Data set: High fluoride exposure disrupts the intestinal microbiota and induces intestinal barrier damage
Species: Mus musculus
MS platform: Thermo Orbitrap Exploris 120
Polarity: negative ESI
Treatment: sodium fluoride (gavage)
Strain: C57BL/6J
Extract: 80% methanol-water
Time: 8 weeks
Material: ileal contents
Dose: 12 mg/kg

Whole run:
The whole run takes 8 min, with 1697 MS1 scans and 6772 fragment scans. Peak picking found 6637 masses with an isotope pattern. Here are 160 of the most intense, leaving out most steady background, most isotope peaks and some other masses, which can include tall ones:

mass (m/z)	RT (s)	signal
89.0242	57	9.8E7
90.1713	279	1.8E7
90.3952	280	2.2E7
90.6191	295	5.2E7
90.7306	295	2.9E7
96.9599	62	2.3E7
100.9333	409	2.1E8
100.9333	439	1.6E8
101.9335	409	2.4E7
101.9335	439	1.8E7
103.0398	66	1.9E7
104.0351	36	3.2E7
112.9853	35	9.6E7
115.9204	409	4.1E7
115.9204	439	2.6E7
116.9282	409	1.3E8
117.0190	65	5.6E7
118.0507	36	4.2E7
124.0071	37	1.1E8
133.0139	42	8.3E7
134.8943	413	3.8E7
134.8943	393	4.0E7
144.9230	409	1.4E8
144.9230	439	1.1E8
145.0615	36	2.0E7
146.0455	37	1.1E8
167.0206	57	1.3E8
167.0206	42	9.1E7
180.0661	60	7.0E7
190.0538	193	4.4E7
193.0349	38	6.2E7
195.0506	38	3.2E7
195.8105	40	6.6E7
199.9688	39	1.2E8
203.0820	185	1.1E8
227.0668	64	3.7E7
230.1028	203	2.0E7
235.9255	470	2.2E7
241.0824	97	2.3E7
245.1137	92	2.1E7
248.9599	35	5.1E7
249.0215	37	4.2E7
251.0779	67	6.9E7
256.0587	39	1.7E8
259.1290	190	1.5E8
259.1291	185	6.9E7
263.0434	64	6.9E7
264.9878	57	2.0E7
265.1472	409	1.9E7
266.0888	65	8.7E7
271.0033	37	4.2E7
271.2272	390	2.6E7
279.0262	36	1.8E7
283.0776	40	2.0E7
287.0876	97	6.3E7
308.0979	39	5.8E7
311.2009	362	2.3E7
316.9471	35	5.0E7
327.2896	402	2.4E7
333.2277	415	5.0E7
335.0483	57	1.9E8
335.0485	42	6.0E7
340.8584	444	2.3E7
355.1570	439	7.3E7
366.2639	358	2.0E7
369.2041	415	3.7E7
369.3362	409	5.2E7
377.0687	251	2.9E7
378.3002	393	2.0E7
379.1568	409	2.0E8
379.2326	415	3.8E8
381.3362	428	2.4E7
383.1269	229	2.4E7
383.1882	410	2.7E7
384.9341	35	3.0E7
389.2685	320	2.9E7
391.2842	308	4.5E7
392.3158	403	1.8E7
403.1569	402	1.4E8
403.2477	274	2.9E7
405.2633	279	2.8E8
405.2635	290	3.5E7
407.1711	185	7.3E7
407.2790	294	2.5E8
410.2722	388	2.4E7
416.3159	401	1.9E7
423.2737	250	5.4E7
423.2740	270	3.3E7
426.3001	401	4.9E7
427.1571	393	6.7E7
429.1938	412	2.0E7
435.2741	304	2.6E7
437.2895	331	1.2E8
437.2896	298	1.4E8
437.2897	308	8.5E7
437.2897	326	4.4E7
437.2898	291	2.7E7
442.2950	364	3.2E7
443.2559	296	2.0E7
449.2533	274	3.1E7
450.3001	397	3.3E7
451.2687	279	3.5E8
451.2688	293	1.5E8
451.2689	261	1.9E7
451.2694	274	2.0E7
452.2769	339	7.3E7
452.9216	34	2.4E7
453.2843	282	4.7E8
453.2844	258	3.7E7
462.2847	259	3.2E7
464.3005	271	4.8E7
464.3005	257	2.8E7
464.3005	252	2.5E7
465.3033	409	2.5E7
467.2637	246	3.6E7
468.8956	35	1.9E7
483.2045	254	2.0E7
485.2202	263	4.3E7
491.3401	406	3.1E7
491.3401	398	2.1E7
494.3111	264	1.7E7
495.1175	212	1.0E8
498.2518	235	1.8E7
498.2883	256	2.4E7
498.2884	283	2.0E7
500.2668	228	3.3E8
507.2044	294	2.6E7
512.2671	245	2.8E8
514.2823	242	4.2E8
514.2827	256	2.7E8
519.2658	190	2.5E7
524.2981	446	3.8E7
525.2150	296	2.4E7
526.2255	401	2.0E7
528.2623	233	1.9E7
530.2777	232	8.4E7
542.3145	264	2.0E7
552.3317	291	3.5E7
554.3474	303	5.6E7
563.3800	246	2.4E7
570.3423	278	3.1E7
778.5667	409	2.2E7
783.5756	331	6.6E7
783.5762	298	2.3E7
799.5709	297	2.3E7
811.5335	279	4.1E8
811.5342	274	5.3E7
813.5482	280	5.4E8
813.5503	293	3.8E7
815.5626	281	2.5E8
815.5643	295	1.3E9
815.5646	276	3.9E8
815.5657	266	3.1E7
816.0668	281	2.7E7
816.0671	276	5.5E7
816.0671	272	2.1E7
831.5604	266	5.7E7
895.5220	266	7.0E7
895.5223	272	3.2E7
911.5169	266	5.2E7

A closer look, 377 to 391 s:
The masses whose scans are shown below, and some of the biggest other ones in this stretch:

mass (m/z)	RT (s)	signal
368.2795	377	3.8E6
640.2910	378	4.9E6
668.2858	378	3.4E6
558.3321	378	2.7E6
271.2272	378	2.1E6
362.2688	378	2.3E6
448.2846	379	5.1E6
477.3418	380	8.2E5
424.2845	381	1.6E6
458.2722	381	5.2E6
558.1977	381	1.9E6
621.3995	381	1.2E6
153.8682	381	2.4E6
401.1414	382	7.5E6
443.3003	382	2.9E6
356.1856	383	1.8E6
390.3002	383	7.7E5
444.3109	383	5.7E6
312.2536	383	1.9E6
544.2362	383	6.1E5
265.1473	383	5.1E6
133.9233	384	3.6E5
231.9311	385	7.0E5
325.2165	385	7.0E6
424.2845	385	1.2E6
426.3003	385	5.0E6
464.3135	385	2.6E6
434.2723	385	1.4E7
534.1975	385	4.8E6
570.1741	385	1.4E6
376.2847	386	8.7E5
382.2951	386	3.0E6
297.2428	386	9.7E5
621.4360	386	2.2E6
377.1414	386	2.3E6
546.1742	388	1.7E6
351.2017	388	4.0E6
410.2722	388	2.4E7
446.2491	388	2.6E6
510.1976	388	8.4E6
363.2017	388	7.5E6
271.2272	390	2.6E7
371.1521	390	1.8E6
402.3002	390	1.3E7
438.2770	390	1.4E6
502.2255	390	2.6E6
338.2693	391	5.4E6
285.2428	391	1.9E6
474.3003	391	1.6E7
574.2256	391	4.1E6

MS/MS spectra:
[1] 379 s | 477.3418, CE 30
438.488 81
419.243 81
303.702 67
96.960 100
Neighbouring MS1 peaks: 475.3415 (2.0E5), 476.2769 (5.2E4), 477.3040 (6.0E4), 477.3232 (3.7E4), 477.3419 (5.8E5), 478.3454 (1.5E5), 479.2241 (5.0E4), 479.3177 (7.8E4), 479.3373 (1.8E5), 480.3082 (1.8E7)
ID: Best ion formula, uncertain: C25H49O8-. A better scan would help confirm this.

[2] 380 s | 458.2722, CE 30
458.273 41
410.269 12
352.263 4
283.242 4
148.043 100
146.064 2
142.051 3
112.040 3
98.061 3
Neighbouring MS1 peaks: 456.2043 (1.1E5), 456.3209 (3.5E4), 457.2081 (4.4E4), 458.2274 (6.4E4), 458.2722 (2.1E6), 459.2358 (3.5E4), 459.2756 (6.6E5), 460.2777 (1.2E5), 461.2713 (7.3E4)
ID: C27H40NO3S-; most likely C27H41NO3S as [M-H]-. No structure assigned.

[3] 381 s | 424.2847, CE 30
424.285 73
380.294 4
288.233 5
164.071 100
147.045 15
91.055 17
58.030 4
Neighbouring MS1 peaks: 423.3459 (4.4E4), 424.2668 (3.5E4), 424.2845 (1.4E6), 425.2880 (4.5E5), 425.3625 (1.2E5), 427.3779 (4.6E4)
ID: A weak lead: FA 18:3 amide of phenylalanine, C27H39NO3, [M-H]-.

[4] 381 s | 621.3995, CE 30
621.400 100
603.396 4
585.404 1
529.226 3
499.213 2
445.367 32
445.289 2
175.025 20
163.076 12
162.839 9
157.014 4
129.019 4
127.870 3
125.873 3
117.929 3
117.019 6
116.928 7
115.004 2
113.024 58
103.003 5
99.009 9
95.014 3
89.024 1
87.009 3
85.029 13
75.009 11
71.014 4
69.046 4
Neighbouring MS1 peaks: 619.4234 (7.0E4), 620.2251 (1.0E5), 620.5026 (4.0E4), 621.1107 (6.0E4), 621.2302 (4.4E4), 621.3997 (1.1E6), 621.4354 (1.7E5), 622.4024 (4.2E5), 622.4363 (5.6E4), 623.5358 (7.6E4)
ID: Composition C35H57O9-; not identified further.

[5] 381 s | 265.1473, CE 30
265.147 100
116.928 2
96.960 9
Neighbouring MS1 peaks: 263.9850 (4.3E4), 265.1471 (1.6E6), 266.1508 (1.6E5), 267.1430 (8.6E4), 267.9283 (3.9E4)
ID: [M-H]- of C12H26O4S: Dodecyl sulfate, CCCCCCCCCCCCOS(=O)(=O)O, or an isomer much like it. Likely class: Organic sulfuric acids and derivatives.

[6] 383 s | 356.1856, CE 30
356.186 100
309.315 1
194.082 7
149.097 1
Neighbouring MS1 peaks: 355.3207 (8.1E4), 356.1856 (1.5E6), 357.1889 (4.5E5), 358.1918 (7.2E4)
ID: Best ion formula, uncertain: C21H26NO4-.

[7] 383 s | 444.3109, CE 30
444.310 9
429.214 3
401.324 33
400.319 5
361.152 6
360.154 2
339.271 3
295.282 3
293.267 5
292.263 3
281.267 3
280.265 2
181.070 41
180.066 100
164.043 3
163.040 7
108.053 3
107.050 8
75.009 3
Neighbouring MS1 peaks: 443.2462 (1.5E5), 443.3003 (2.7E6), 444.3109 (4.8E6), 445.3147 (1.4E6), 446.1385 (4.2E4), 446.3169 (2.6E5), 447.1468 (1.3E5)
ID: A weak lead: FA 18:1 amide of tyrosine, C27H43NO4, [M-H]-.

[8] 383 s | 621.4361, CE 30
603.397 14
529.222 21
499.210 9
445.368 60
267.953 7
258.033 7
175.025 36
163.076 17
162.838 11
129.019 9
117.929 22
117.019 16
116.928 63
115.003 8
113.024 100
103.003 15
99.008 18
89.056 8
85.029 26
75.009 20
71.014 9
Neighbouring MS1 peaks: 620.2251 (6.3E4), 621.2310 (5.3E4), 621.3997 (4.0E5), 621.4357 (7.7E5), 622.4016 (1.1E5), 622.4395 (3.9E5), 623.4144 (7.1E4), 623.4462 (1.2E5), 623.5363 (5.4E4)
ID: Best ion formula, uncertain: C36H61O8-.

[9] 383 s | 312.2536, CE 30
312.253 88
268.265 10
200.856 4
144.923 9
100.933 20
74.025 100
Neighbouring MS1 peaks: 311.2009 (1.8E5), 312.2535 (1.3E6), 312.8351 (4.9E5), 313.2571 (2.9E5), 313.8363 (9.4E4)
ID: Likely N-palmitoylglycine, CCCCCCCCCCCCCCCC(=O)NCC(=O)O or a close isomer (C18H35NO3, [M-H]-). Likely class: Carboxylic acids and derivatives.

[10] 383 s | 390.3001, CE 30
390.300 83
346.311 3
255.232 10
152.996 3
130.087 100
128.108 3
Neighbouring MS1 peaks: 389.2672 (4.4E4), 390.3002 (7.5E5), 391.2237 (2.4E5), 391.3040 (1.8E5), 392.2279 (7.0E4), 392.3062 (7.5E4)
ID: A weak lead: FA 18:3 amide of leucine, C24H41NO3, [M-H]-.

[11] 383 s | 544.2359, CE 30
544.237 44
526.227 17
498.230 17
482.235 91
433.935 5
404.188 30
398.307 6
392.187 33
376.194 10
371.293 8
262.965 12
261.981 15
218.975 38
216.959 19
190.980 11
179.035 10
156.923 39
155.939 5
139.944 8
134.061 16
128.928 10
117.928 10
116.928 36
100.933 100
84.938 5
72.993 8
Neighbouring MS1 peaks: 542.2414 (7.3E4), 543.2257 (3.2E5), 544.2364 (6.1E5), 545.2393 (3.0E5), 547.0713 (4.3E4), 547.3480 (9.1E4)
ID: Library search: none. No confident formula. Precursor loses CH2O2 to 498.230.

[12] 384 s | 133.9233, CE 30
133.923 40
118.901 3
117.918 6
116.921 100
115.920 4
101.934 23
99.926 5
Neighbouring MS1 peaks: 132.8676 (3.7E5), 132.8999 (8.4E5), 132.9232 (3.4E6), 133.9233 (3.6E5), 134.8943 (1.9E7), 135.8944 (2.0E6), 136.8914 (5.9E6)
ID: Likely inorganic or metal-containing ion.

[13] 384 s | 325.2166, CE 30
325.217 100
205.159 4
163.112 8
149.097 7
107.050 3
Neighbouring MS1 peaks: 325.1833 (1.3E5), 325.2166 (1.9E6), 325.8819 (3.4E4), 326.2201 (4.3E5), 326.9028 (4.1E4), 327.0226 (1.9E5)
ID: C22H29O2-; most likely C22H30O2 as [M-H]-. No structure assigned. Likely class: Benzene and substituted derivatives.
Structure candidates for C22H30O2 [M-H]-, most likely first: 15% Cc1cc(Cc2cc(C)cc(C(C)(C)C)c2O)c(O)c(C(C)C)c1 | 6% 2,4-ditert-butyl-6-[(2-hydroxy-5-methylphenyl)methyl]phenol, Cc1ccc(O)c(Cc2cc(C(C)(C)C)cc(C(C)(C)C)c2O)c1 | 3% 2,6-ditert-butyl-4-[(2-hydroxy-5-methylphenyl)methyl]phenol, Cc1ccc(O)c(Cc2cc(C(C)(C)C)c(O)c(C(C)(C)C)c2)c1 | 76% something else

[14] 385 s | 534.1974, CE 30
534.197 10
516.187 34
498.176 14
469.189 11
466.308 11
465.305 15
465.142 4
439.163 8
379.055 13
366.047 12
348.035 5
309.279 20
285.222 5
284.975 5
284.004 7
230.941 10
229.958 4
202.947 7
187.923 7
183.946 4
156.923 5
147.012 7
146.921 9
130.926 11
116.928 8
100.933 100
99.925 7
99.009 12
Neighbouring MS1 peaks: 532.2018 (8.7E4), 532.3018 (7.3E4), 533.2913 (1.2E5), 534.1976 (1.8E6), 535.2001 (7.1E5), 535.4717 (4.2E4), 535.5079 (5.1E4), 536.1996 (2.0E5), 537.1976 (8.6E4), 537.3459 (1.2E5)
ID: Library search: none. No confident formula. Precursor loses H2O to 516.187, 2 H2O to 498.176.

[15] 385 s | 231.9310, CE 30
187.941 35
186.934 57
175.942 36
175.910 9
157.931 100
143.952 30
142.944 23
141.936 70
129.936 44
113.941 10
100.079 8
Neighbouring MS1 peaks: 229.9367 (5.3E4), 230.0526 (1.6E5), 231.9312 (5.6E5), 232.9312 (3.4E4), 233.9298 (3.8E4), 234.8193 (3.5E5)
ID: Likely inorganic or metal-containing ion.

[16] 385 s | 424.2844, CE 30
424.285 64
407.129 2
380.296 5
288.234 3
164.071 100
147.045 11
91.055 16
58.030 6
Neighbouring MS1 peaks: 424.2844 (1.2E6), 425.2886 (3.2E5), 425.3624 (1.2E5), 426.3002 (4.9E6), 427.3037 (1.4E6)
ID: A weak lead: FA 18:3 amide of phenylalanine, C27H39NO3, [M-H]-.

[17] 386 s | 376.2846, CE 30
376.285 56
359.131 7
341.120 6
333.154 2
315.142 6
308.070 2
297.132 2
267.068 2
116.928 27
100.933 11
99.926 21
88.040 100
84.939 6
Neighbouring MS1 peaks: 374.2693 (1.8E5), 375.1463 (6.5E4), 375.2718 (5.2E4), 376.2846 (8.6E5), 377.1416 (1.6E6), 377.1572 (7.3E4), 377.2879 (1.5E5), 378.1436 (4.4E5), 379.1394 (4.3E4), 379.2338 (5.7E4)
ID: A weak lead: FA 20:3 amide of alanine, C23H39NO3, [M-H]-.

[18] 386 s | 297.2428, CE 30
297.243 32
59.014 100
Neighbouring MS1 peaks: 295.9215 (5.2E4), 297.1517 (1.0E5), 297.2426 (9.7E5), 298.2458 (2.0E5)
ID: Composition C18H33O3-; not identified further. Possibly formed in the source.

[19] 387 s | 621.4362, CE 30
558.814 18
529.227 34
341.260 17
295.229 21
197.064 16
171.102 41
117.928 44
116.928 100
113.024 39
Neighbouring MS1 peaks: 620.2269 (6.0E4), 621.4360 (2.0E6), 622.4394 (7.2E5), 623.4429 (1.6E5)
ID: Best ion formula, uncertain: C36H61O8-. Some main peaks are unassigned, so the spectrum may be mixed.

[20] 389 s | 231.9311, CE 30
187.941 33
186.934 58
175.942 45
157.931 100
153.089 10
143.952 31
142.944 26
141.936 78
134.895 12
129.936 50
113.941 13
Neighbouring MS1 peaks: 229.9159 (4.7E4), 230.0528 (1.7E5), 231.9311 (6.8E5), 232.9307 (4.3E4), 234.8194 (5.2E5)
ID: Likely inorganic or metal-containing ion.

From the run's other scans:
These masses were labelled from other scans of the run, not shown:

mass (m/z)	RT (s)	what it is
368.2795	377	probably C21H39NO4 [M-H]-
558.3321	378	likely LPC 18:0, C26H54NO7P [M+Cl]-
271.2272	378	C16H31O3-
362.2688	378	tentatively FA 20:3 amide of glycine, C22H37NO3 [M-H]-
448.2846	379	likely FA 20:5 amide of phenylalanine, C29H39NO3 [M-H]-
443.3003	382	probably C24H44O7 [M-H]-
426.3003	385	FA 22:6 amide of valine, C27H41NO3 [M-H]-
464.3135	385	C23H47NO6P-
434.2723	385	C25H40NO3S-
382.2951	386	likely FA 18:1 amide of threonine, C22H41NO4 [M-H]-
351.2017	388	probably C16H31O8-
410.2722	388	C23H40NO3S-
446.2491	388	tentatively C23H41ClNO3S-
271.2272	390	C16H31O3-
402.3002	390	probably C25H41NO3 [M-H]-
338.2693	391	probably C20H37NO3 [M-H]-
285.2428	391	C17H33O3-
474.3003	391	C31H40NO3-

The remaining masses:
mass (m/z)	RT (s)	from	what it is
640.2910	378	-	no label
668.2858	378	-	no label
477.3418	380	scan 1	tentatively C25H49O8-
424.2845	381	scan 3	tentatively FA 18:3 amide of phenylalanine, C27H39NO3 [M-H]-
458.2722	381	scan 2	probably C27H41NO3S [M-H]-
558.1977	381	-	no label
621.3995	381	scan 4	C35H57O9-
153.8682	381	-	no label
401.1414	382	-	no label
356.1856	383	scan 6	tentatively C21H26NO4-
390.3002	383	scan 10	tentatively FA 18:3 amide of leucine, C24H41NO3 [M-H]-
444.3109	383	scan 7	tentatively FA 18:1 amide of tyrosine, C27H43NO4 [M-H]-
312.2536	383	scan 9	likely N-palmitoylglycine or an isomer, C18H35NO3 [M-H]-
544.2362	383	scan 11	no label
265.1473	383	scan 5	Dodecyl sulfate or an isomer, C12H26O4S [M-H]-, usually a lab contaminant
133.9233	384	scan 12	probably an inorganic or metal-containing ion
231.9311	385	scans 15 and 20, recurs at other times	probably an inorganic or metal-containing ion (perhaps background, or a peak's tail)
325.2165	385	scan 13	probably C22H30O2 [M-H]-
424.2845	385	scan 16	tentatively FA 18:3 amide of phenylalanine, C27H39NO3 [M-H]-
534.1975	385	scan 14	no label
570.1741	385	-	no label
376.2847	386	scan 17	tentatively FA 20:3 amide of alanine, C23H39NO3 [M-H]-
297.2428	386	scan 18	C18H33O3-
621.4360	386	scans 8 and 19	tentatively C36H61O8-
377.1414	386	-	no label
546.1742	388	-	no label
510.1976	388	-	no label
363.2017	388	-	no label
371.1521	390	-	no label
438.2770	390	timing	probably [M+Cl]- of the molecule that gives 402.3002 (C25H41NO3)
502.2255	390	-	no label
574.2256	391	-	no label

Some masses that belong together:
- At 390 s, 2 masses probably come from one molecule, C25H41NO3: 402.3002 [M-H]- and 438.2770 [M+Cl]-.